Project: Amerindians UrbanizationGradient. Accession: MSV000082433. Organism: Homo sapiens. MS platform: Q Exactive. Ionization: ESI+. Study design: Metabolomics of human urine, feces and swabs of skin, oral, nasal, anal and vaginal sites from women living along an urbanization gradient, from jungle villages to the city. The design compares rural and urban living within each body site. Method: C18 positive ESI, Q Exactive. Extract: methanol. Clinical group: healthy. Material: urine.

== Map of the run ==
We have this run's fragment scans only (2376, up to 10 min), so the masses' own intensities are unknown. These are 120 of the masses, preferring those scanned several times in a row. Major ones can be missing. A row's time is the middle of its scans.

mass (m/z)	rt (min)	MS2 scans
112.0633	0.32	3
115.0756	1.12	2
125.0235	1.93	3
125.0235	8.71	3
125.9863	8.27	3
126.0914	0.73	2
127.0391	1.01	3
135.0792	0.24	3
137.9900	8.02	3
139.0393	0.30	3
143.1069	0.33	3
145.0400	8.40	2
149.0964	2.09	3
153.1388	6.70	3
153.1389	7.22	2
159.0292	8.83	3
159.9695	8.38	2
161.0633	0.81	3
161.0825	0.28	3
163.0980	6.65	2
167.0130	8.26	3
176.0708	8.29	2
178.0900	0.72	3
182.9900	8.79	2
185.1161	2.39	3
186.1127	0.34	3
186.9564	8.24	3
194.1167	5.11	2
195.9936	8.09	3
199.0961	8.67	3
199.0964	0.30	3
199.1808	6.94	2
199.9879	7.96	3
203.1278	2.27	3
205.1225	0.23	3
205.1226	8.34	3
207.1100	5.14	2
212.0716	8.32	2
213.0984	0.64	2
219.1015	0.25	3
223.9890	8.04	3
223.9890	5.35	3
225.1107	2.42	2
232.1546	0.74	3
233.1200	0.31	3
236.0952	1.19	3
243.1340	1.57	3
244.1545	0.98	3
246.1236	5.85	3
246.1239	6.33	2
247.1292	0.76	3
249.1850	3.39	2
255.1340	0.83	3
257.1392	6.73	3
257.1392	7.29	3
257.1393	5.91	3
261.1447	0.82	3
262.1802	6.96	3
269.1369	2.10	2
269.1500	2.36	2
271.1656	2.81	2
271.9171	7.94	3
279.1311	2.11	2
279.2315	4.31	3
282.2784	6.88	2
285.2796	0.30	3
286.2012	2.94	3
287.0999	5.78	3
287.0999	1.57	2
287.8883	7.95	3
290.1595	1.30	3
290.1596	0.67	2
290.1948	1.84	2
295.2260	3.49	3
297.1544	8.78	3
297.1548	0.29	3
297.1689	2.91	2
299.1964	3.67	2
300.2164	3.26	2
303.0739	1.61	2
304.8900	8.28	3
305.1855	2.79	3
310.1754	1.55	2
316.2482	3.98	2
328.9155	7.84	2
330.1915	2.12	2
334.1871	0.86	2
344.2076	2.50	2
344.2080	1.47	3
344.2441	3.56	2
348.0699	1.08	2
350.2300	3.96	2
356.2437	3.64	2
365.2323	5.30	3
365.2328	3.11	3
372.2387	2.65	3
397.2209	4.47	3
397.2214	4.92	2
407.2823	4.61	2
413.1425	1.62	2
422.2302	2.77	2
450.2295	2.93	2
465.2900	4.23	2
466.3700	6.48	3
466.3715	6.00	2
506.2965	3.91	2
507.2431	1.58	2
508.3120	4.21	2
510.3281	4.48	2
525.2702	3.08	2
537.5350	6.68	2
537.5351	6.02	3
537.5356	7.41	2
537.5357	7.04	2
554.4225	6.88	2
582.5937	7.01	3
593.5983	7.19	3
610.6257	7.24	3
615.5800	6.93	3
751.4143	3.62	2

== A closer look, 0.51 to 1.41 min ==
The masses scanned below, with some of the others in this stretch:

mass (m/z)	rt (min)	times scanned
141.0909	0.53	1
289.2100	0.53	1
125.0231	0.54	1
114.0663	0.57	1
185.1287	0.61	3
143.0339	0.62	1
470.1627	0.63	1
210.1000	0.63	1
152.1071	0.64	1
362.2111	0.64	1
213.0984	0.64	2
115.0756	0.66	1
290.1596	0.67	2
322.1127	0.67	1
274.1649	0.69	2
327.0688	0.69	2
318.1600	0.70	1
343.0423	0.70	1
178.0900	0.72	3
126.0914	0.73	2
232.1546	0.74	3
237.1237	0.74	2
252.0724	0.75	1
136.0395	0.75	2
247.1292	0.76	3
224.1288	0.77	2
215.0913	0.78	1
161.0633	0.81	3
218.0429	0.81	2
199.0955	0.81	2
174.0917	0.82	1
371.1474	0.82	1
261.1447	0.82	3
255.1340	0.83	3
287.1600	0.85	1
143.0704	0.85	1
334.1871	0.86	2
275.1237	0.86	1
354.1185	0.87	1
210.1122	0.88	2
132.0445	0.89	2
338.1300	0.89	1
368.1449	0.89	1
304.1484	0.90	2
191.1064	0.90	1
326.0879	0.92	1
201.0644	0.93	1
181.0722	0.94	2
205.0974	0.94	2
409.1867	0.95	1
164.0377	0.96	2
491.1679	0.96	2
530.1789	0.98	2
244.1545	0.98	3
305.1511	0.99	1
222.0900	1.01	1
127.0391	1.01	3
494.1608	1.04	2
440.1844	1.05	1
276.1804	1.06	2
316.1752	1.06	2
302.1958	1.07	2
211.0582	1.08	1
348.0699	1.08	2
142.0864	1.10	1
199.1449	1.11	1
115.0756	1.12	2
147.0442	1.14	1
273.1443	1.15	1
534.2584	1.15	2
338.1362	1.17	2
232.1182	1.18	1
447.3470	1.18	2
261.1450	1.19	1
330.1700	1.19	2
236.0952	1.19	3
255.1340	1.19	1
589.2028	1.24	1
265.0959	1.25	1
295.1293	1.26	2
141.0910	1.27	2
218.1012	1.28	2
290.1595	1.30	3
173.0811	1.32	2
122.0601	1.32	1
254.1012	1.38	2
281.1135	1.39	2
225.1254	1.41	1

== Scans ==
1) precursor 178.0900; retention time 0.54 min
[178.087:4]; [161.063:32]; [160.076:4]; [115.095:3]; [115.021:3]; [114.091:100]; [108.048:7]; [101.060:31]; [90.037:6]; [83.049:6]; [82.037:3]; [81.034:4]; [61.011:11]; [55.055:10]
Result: Likely formula C7H15NO2S ([M+H]+, ion C7H16NO2S+). Estimated probability 0.94.
Peak assignments: 55.055: C4H7+; 61.011: C2H5S+; 81.034: C5H5O+; 83.049: C5H7O+; 90.037: C3H8NS+ (loss of C4H8O2); 101.060: C5H9O2+ (loss of C2H7NS); 108.048: C3H10NOS+ (loss of C4H6O); 114.091: C6H12NO+ (loss of CH4OS); 161.063: C7H13O2S+ (loss of NH3)

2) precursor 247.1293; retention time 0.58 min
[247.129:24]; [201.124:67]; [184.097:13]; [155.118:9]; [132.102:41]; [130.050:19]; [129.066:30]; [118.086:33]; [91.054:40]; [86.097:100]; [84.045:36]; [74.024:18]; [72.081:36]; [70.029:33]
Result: Likely formula C10H18N2O5 ([M+H]+, ion C10H19N2O5+). Estimated probability 0.91.
Peak assignments: 70.029: C3H4NO+; 72.081: C4H10N+; 74.024: C2H4NO2+; 84.045: C4H6NO+; 86.097: C5H12N+; 91.054: C7H7+; 118.086: C5H12NO2+; 129.066: C5H9N2O2+; 130.050: C5H8NO3+; 132.102: C6H14NO2+; 155.118: C8H15N2O+ (loss of C2H4O4); 184.097: C9H14NO3+ (loss of CH5NO2); 201.124: C9H17N2O3+ (loss of CH2O2); 247.129: precursor
Ranked candidates for C10H18N2O5 [M+H]+: 0.43 beta-Aspartylleucine, CC(C)CC(NC(=O)CC(N)C(=O)O)C(=O)O; 0.03 Asp-Ile, CCC(C)C(NC(=O)C(N)CC(=O)O)C(=O)O; 0.54 other

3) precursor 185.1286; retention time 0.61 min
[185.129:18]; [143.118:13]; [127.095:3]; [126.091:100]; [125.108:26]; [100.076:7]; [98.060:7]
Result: Ion formula C9H17N2O2+; adduct and structure open. Estimated probability 1.00. Likely class: Pyrrolidines.
Peak assignments: 98.060: C5H8NO+ (loss of C4H9NO); 100.076: C5H10NO+ (loss of C4H7NO); 125.108: C7H13N2+ (loss of C2H4O2); 126.091: C7H12NO+ (loss of C2H5NO); 143.118: C7H15N2O+ (loss of C2H2O); 185.129: precursor

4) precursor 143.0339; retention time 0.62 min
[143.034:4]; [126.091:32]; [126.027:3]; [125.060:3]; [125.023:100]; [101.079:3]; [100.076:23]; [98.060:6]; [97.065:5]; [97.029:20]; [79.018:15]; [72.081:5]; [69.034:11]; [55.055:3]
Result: Ion formula C6H7O4+; adduct and structure open. Another ion of the same compound would help confirm this. Estimated probability 0.96.
Peak assignments: 69.034: C4H5O+ (loss of C2H2O3); 79.018: C5H3O+ (loss of CH2O2 + H2O); 97.029: C5H5O2+ (loss of CH2O2); 125.023: C6H5O3+ (loss of H2O); 143.034: precursor

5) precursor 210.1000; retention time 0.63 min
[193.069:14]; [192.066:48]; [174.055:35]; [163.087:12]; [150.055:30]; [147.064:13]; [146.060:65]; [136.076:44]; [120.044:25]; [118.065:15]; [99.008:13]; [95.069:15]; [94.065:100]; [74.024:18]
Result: Small ions: 136.076 C8H10NO+, 118.065 C8H8N+, 94.065 C6H8N+, 74.024 C2H4NO2+. Often a marker: 136.076 (tyrosine immonium); isomers are possible.

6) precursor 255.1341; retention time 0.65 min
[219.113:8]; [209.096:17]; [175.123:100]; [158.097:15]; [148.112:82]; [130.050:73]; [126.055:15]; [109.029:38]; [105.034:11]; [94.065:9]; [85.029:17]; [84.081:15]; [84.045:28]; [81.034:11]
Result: Likely formula C12H18N2O4 ([M+H]+, ion C12H19N2O4+). Estimated probability 0.96. Likely class: Carboxylic acids and derivatives.
Peak assignments: 81.034: C5H5O+; 84.045: C4H6NO+; 84.081: C5H10N+; 85.029: C4H5O2+; 94.065: C6H8N+; 105.034: C7H5O+; 109.029: C6H5O2+; 126.055: C6H8NO2+; 130.050: C5H8NO3+; 148.112: C10H14N+; 158.097: C11H12N+; 175.123: C11H15N2+ (loss of CH4O4); 219.113: C12H15N2O2+ (loss of 2 H2O)
Ranked candidates for C12H18N2O4 [M+H]+: 0.21 pyrraline, NC(CCCCn1c(C=O)ccc1CO)C(=O)O; 0.03 CCC=CC=CC(=O)NC(CCC(N)=O)C(=O)O (in silico); 0.76 other

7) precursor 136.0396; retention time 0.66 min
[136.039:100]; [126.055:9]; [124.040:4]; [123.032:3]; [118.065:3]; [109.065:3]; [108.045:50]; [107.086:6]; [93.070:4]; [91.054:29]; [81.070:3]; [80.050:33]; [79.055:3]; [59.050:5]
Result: Ion formula C7H6NO2+; adduct and structure open. Estimated probability 0.98.
Peak assignments: 80.050: C5H6N+ (loss of C2O2); 108.045: C6H6NO+ (loss of CO); 136.039: precursor

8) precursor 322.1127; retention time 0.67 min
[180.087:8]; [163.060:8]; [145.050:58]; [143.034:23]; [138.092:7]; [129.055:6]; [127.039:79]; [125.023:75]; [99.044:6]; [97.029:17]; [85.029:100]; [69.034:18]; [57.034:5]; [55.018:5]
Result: Ion formula probably C12H20NO9+. Estimated probability 0.84.
Peak assignments: 55.018: C3H3O+; 57.034: C3H5O+; 69.034: C4H5O+; 85.029: C4H5O2+; 97.029: C5H5O2+; 99.044: C5H7O2+; 125.023: C6H5O3+; 127.039: C6H7O3+; 129.055: C6H9O3+; 143.034: C6H7O4+; 145.050: C6H9O4+; 163.060: C6H11O5+; 180.087: C6H14NO5+

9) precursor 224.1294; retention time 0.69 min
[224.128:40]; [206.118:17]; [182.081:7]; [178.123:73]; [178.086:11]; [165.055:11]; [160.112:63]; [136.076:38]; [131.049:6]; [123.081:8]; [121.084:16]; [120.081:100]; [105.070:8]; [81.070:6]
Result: Ion formula C12H18NO3+; adduct and structure open. Estimated probability 1.00. Likely class: Carboxylic acids and derivatives.
Peak assignments: 81.070: C6H9+; 105.070: C8H9+; 120.081: C8H10N+; 123.081: C8H11O+; 131.049: C9H7O+; 136.076: C8H10NO+ (loss of C4H8O2); 160.112: C11H14N+ (loss of CH2O2 + H2O); 165.055: C9H9O3+ (loss of C3H9N); 178.086: C10H12NO2+ (loss of C2H6O); 178.123: C11H16NO+ (loss of CH2O2); 182.081: C9H12NO3+ (loss of C3H6); 206.118: C12H16NO2+ (loss of H2O); 224.128: precursor

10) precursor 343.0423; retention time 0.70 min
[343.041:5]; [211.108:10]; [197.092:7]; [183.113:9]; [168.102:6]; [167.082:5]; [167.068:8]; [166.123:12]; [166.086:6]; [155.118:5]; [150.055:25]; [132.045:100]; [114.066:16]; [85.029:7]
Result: Ion formula probably C12H16KO9+. Another ion of the same compound would help confirm this. Some main peaks are unassigned, so the spectrum may be mixed.

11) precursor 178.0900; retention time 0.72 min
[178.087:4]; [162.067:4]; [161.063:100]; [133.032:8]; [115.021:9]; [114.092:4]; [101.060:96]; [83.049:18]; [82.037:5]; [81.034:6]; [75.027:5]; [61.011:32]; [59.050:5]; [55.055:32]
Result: Ion formula C7H16NO2S+; adduct and structure open. Estimated probability 1.00.
Peak assignments: 55.055: C4H7+; 59.050: C3H7O+; 61.011: C2H5S+; 75.027: C3H7S+; 81.034: C5H5O+; 83.049: C5H7O+; 101.060: C5H9O2+ (loss of C2H7NS); 115.021: C5H7OS+; 133.032: C5H9O2S+ (loss of C2H7N); 161.063: C7H13O2S+ (loss of NH3)

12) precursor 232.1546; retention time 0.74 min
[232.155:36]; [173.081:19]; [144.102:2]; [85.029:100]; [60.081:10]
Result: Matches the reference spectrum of CAR 4:0: C11H22NO4, ion [M]+. The spectrum gives chain length, not branching or attachment site.
Peak assignments: 60.081: C3H10N+; 85.029: C4H5O2+; 144.102: C7H14NO2+ (loss of C4H8O2); 173.081: C8H13O4+ (loss of C3H9N); 232.155: precursor

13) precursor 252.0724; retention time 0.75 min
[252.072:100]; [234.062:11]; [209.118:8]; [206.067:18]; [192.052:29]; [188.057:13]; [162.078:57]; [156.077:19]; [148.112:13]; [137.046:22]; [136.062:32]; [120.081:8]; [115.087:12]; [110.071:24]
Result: Likely formula C9H9N5O4 ([M+H]+, ion C9H10N5O4+). Estimated probability 0.96.
Peak assignments: 110.071: C5H8N3+; 136.062: C5H6N5+; 137.046: C5H5N4O+; 156.077: C6H10N3O2+ (loss of C3N2O2); 162.078: C7H8N5+ (loss of C2H2O4); 188.057: C8H6N5O+ (loss of CH2O2 + H2O); 192.052: C7H6N5O2+ (loss of C2H4O2); 206.067: C8H8N5O2+ (loss of CH2O2); 234.062: C9H8N5O3+ (loss of H2O); 252.072: precursor
Ranked candidates for C9H9N5O4 [M+H]+: 0.44 2-(9H-purin-6-ylamino)butanedioic acid, O=C(O)CC(Nc1ncnc2[nH]cnc12)C(=O)O; 0.56 other

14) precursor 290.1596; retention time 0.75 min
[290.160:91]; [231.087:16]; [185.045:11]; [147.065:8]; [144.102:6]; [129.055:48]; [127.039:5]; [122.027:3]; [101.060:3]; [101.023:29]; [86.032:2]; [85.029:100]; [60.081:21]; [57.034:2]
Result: Level 3: CAR 6:1;O2 | C13H23NO6 | [M+H]+. Only the carbons, unsaturation and extra oxygens of the chain are known.
Peak assignments: 60.081: C3H10N+; 85.029: C4H5O2+; 101.023: C4H5O3+; 127.039: C6H7O3+; 129.055: C6H9O3+; 144.102: C7H14NO2+; 147.065: C6H11O4+; 231.087: C10H15O6+ (loss of C3H9N); 290.160: precursor

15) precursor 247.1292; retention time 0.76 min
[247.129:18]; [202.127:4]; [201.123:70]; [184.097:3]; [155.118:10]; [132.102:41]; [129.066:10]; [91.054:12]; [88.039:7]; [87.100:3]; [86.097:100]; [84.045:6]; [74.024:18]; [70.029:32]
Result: Ion formula C10H19N2O5+; adduct and structure open. Estimated probability 1.00.
Peak assignments: 70.029: C3H4NO+; 74.024: C2H4NO2+; 84.045: C4H6NO+; 86.097: C5H12N+; 88.039: C3H6NO2+; 91.054: C7H7+; 129.066: C5H9N2O2+; 132.102: C6H14NO2+; 155.118: C8H15N2O+ (loss of C2H4O4); 201.123: C9H17N2O3+ (loss of CH2O2); 247.129: precursor

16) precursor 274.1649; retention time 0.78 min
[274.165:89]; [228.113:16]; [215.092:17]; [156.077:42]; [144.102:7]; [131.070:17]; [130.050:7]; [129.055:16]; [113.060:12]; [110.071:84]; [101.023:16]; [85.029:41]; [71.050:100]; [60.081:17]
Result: acylcarnitine; CAR 6:1;O; C13H23NO5; [M+H]+. The places of the oxygens and of any double bond are not determined.
Peak assignments: 60.081: C3H10N+; 71.050: C4H7O+; 85.029: C4H5O2+; 101.023: C4H5O3+; 113.060: C6H9O2+; 129.055: C6H9O3+; 130.050: C5H8NO3+; 131.070: C6H11O3+; 144.102: C7H14NO2+; 215.092: C10H15O5+ (loss of C3H9N); 274.165: precursor

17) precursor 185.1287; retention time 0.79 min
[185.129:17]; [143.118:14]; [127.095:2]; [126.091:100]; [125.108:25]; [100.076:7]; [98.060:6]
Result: Ion formula C9H17N2O2+; adduct and structure open. Estimated probability 1.00. Likely class: Pyrrolidines.
Peak assignments: 98.060: C5H8NO+ (loss of C4H9NO); 100.076: C5H10NO+ (loss of C4H7NO); 125.108: C7H13N2+ (loss of C2H4O2); 126.091: C7H12NO+ (loss of C2H5NO); 143.118: C7H15N2O+ (loss of C2H2O); 185.129: precursor

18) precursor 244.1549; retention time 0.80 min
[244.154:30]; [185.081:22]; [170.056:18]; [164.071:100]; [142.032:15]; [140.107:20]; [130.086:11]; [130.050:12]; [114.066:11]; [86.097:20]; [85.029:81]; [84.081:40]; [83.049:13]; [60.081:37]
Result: Level 3: CAR 5:1 | C12H21NO4 | [M+H]+.
Peak assignments: 60.081: C3H10N+; 83.049: C5H7O+; 84.081: C5H10N+; 85.029: C4H5O2+; 86.097: C5H12N+; 130.050: C5H8NO3+; 130.086: C6H12NO2+; 140.107: C8H14NO+; 164.071: C9H10NO2+; 185.081: C9H13O4+ (loss of C3H9N); 244.154: precursor

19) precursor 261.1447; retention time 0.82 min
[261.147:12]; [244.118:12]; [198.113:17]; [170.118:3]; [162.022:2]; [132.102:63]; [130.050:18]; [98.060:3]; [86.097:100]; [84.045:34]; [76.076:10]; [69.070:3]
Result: gamma-Glutamylleucine, C11H20N2O5, [M+H]+, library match (level 2). SMILES CC(C)CC(N=C(O)CCC(N)C(=O)O)C(=O)O Isomers are not excluded.
Peak assignments: 84.045: C4H6NO+; 86.097: C5H12N+; 130.050: C5H8NO3+; 132.102: C6H14NO2+; 170.118: C9H16NO2+ (loss of C2H5NO3); 198.113: C10H16NO3+ (loss of CH5NO2); 244.118: C11H18NO5+ (loss of NH3); 261.147: precursor

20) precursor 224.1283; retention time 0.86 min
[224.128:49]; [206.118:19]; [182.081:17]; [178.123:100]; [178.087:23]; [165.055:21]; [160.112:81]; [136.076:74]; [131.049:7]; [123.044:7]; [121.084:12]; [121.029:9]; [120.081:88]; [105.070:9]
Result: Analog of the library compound (O=C(O)C(Cc1ccc(O)cc1)NC1CCCC1); mass difference -26.0157, -C2H2. That gives C12H17NO3 ([M+H]+). The formula is firmer than the structure.
Peak assignments: 120.081: C8H10N+; 121.029: C7H5O2+; 123.044: C7H7O2+; 131.049: C9H7O+; 136.076: C8H10NO+ (loss of C4H8O2); 160.112: C11H14N+ (loss of CH2O2 + H2O); 165.055: C9H9O3+ (loss of C3H9N); 178.123: C11H16NO+ (loss of CH2O2); 182.081: C9H12NO3+ (loss of C3H6); 206.118: C12H16NO2+ (loss of H2O); 224.128: precursor

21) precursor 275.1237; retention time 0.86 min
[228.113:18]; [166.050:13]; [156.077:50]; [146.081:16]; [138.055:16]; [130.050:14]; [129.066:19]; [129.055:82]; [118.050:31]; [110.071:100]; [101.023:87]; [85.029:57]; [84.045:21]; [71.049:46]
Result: Ion formula probably C11H19N2O6+. Estimated probability 0.56.
Peak assignments: 71.049: C4H7O+; 84.045: C4H6NO+; 85.029: C4H5O2+; 101.023: C4H5O3+; 118.050: C4H8NO3+; 129.055: C6H9O3+; 129.066: C5H9N2O2+; 130.050: C5H8NO3+; 138.055: C7H8NO2+; 146.081: C6H12NO3+; 166.050: C8H8NO3+
Ranked candidates for C11H18N2O6 [M+H]+: 0.11 CCOC(=O)CCC(=O)NC(CCC(N)=O)C(=O)O (in silico); 0.89 other

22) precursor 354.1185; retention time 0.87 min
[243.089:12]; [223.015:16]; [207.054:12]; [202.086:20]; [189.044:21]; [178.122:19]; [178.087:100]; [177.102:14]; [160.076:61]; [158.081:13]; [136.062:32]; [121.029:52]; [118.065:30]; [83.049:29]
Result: Ion formula probably C16H20NO8+. Estimated probability 0.81.
Peak assignments: 83.049: C5H7O+; 118.065: C8H8N+; 121.029: C7H5O2+; 158.081: C7H12NO3+; 160.076: C10H10NO+; 178.087: C10H12NO2+; 202.086: C12H12NO2+; 243.089: C14H13NO3+•

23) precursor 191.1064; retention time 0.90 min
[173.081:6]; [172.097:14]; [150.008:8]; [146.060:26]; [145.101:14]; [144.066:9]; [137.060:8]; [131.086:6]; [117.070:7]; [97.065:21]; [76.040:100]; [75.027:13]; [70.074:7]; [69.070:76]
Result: Ion formula probably C12H15O2+. Some main peaks are unassigned, so the spectrum may be mixed.

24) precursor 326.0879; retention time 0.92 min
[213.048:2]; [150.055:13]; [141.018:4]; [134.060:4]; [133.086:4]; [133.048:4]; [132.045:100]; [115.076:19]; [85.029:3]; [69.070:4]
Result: Ion formula C14H16NO8+; adduct and structure open. Estimated probability 0.94.
Peak assignments: 69.070: C5H9+; 115.076: C6H11O2+; 132.045: C8H6NO+; 150.055: C8H8NO2+

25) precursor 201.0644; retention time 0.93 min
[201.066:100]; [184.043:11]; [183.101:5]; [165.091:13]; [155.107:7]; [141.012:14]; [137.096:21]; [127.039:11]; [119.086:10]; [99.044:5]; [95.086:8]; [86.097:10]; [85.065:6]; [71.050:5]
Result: Small ions: 127.039 C6H7O3+, 85.065 C5H9O+, 71.050 C4H7O+.

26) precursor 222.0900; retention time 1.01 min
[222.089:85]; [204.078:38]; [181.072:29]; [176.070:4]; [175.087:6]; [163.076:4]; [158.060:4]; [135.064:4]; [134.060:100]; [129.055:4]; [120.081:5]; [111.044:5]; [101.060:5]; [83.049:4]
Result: Small ions: 101.060 C5H9O2+. Tentative formulas, best first: C8H17NO4P+ 0.49.

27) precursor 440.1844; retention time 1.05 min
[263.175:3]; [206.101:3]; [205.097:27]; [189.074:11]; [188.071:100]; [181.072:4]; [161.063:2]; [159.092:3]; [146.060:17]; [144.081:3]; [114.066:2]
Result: Tentative formulas, best first: C20H30N3O6S+ 0.11.

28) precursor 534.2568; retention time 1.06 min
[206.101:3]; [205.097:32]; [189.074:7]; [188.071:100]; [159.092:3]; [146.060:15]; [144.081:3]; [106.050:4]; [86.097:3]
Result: Ion formula C25H36N5O8+; adduct and structure open. Estimated probability 0.90.
Peak assignments: 106.050: C3H8NO3+; 146.060: C9H8NO+; 188.071: C11H10NO2+; 205.097: C11H13N2O2+

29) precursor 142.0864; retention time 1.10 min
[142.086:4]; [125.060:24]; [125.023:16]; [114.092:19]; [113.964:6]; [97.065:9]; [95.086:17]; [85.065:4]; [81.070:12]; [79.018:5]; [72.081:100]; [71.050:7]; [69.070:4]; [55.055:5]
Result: Ion formula C7H12NO2+; adduct and structure open. Estimated probability 1.00.
Peak assignments: 55.055: C4H7+ (loss of C3H5NO2); 69.070: C5H9+ (loss of C2H3NO2); 71.050: C4H7O+ (loss of C3H5NO); 72.081: C4H10N+ (loss of C3H2O2); 79.018: C5H3O+; 81.070: C6H9+ (loss of CH3NO2); 85.065: C5H9O+ (loss of C2H3NO); 97.065: C6H9O+ (loss of CH3NO); 114.092: C6H12NO+ (loss of CO); 125.060: C7H9O2+ (loss of NH3); 142.086: precursor

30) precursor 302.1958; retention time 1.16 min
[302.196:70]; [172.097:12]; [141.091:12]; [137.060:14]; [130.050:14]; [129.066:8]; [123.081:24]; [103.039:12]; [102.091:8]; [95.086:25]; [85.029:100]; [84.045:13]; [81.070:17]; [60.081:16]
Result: [M+H]+ of CAR 8:1;O, C15H27NO5 (rule-based lipid annotation).
Peak assignments: 60.081: C3H10N+; 81.070: C6H9+; 84.045: C4H6NO+; 85.029: C4H5O2+; 95.086: C7H11+; 102.091: C5H12NO+; 103.039: C4H7O3+; 123.081: C8H11O+; 130.050: C5H8NO3+; 137.060: C8H9O2+; 141.091: C8H13O2+; 172.097: C8H14NO3+; 302.196: precursor

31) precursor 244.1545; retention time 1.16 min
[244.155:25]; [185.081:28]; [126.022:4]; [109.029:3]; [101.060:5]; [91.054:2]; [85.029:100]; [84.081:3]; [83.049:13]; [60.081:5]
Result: Ion formula C12H22NO4+; adduct and structure open. Estimated probability 1.00.
Peak assignments: 60.081: C3H10N+; 83.049: C5H7O+; 85.029: C4H5O2+; 101.060: C5H9O2+; 185.081: C9H13O4+ (loss of C3H9N); 244.155: precursor

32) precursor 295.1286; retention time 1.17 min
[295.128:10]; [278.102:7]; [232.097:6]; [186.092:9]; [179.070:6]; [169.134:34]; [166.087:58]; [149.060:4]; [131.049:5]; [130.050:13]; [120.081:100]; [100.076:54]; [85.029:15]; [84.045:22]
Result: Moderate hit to Glutamylphenylalanine, NC(CCC(=O)NC(Cc1ccccc1)C(=O)O)C(=O)O; C14H18N2O5 as [M+H]+. The formula is firmer than the structure.
Peak assignments: 84.045: C4H6NO+; 120.081: C8H10N+; 130.050: C5H8NO3+; 131.049: C9H7O+; 149.060: C9H9O2+; 166.087: C9H12NO2+; 186.092: C12H12NO+; 232.097: C13H14NO3+ (loss of CH5NO2); 278.102: C14H16NO5+ (loss of NH3); 295.128: precursor

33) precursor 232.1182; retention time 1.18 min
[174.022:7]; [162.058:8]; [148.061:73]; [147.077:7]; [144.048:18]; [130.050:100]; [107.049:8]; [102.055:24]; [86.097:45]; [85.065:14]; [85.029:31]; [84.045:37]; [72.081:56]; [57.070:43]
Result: Likely formula C10H17NO5 ([M+H]+, ion C10H18NO5+). Estimated probability 0.95.
Peak assignments: 57.070: C4H9+; 72.081: C4H10N+; 84.045: C4H6NO+; 85.029: C4H5O2+; 85.065: C5H9O+; 86.097: C5H12N+; 102.055: C4H8NO2+; 107.049: C7H7O+; 130.050: C5H8NO3+; 148.061: C5H10NO4+ (loss of C5H8O)
Ranked candidates for C10H17NO5 [M+H]+: 0.18 CC(C)CC(=O)NC(CCC(=O)O)C(=O)O; 0.10 2-(2-methylbutanoylamino)pentanedioic acid, CCC(C)C(=O)NC(CCC(=O)O)C(=O)O; 0.72 other

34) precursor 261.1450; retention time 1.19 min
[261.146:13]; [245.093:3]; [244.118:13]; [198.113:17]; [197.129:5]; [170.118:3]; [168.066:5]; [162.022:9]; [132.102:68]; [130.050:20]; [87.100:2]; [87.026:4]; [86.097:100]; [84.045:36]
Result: gamma-Glutamylleucine, C11H20N2O5, [M+H]+, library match (level 2). SMILES CC(C)CC(N=C(O)CCC(N)C(=O)O)C(=O)O A positional isomer or stereoisomer could give the same spectrum.
Peak assignments: 84.045: C4H6NO+; 86.097: C5H12N+; 130.050: C5H8NO3+; 132.102: C6H14NO2+; 170.118: C9H16NO2+ (loss of C2H5NO3); 198.113: C10H16NO3+ (loss of CH5NO2); 244.118: C11H18NO5+ (loss of NH3); 261.146: precursor

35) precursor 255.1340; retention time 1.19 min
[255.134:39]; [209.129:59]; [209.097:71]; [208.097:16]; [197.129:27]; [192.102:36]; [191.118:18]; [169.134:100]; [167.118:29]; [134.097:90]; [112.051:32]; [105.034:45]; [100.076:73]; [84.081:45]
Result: Ion formula probably C12H19N2O4+. Estimated probability 0.70.
Peak assignments: 84.081: C5H10N+; 100.076: C5H10NO+; 105.034: C7H5O+; 134.097: C9H12N+; 167.118: C9H15N2O+ (loss of C3H4O3); 169.134: C9H17N2O+ (loss of C3H2O3); 191.118: C11H15N2O+ (loss of CH2O2 + H2O); 192.102: C11H14NO2+ (loss of CH5NO2); 197.129: C10H17N2O2+ (loss of C2H2O2); 208.097: C11H14NO3+ (loss of CH5NO); 209.129: C11H17N2O2+ (loss of CH2O2); 255.134: precursor

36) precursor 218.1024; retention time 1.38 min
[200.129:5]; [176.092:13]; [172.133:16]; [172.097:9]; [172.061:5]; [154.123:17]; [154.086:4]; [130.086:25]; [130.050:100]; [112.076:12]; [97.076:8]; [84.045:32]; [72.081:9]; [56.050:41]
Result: Likely formula C9H15NO5 ([M+H]+, ion C9H16NO5+). Estimated probability 0.93.
Peak assignments: 56.050: C3H6N+; 72.081: C4H10N+; 84.045: C4H6NO+; 112.076: C6H10NO+; 130.050: C5H8NO3+ (loss of C4H8O2); 130.086: C6H12NO2+ (loss of C3H4O3); 154.086: C8H12NO2+ (loss of CH2O2 + H2O); 172.061: C7H10NO4+ (loss of C2H6O); 172.097: C8H14NO3+ (loss of CH2O2); 176.092: C7H14NO4+ (loss of C2H2O)

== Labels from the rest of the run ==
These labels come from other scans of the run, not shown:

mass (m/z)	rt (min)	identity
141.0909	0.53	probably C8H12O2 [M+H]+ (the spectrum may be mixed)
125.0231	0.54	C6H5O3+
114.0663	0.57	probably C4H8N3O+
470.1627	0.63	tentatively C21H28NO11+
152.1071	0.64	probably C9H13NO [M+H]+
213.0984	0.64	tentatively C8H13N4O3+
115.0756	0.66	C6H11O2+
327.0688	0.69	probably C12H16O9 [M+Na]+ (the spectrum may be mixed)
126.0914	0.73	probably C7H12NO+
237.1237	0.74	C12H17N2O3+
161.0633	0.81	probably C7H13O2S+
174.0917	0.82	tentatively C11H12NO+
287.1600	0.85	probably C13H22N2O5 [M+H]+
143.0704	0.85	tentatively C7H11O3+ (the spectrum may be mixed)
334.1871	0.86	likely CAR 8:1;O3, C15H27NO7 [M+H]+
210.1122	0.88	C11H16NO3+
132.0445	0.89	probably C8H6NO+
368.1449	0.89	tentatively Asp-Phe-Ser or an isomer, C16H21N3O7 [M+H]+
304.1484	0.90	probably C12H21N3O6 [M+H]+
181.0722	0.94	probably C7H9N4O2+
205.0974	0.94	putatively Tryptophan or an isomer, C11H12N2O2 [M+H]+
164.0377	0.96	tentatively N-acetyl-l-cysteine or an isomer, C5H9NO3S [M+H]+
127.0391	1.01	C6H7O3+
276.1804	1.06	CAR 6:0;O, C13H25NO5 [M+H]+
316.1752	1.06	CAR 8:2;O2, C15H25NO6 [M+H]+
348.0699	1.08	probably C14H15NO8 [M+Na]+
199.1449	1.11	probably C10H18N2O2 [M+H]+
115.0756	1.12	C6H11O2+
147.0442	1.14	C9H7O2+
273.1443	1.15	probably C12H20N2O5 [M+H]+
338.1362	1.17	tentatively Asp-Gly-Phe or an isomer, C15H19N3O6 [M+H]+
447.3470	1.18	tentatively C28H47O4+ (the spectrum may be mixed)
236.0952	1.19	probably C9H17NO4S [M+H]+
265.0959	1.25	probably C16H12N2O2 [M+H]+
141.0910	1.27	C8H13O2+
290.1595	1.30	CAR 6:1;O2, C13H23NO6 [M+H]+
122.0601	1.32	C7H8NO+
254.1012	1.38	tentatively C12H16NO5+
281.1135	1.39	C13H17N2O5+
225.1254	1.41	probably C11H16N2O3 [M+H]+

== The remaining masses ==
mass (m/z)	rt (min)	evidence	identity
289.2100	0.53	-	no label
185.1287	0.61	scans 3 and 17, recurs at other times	C9H17N2O2+ (perhaps background, or a peak's tail)
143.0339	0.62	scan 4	probably C6H7O4+
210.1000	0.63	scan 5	no label
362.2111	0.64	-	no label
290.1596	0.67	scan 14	CAR 6:1;O2, C13H23NO6 [M+H]+
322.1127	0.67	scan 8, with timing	probably [M+NH4]+ of the molecule that gives 327.0688 (C12H16O9)
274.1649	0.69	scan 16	CAR 6:1;O, C13H23NO5 [M+H]+
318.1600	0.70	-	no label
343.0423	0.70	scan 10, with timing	probably [M+K]+ of the molecule that gives 327.0688 (C12H16O9)
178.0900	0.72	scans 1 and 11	probably C7H15NO2S [M+H]+
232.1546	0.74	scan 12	putatively CAR 4:0, C11H22NO4 [M]+
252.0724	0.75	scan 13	probably C9H9N5O4 [M+H]+
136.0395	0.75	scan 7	C7H6NO2+
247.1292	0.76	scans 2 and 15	probably C10H18N2O5 [M+H]+
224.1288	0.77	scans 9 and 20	probably C12H17NO3 [M+H]+
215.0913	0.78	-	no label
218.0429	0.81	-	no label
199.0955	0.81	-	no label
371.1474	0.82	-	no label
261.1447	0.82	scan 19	putatively gamma-Glutamylleucine or an isomer, C11H20N2O5 [M+H]+
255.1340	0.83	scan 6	probably C12H18N2O4 [M+H]+
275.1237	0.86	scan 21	tentatively C11H19N2O6+
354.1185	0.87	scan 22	tentatively C16H20NO8+
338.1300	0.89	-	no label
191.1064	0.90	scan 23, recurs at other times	tentatively C12H15O2+ (the spectrum may be mixed) (perhaps background, or a peak's tail)
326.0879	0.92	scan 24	C14H16NO8+
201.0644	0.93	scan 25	no label
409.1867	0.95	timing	probably [2M+H]+ of the molecule that gives 205.0974 (putatively Tryptophan or an isomer)
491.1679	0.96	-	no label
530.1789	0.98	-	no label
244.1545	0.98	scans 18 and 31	CAR 5:1, C12H21NO4 [M+H]+
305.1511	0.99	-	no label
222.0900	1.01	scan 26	no label
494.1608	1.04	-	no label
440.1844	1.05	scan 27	no label
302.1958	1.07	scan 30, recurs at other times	CAR 8:1;O, C15H27NO5 [M+H]+ (perhaps background, or a peak's tail)
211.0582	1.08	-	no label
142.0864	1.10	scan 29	C7H12NO2+
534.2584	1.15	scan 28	C25H36N5O8+
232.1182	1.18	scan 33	probably C10H17NO5 [M+H]+
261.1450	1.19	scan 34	putatively gamma-Glutamylleucine or an isomer, C11H20N2O5 [M+H]+
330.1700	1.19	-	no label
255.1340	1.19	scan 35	tentatively C12H19N2O4+
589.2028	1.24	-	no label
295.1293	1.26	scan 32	tentatively Glutamylphenylalanine or an isomer, C14H18N2O5 [M+H]+
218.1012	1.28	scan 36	probably C9H15NO5 [M+H]+
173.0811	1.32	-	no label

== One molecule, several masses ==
- At 0.69 min, 3 masses probably come from one molecule, C12H16O9: 327.0688 [M+Na]+, 322.1127 [M+NH4]+ and 343.0423 [M+K]+.
- At 0.94 min, 2 masses probably come from one molecule, putatively Tryptophan or an isomer (C11H12N2O2): 205.0974 [M+H]+ and 409.1867 [2M+H]+.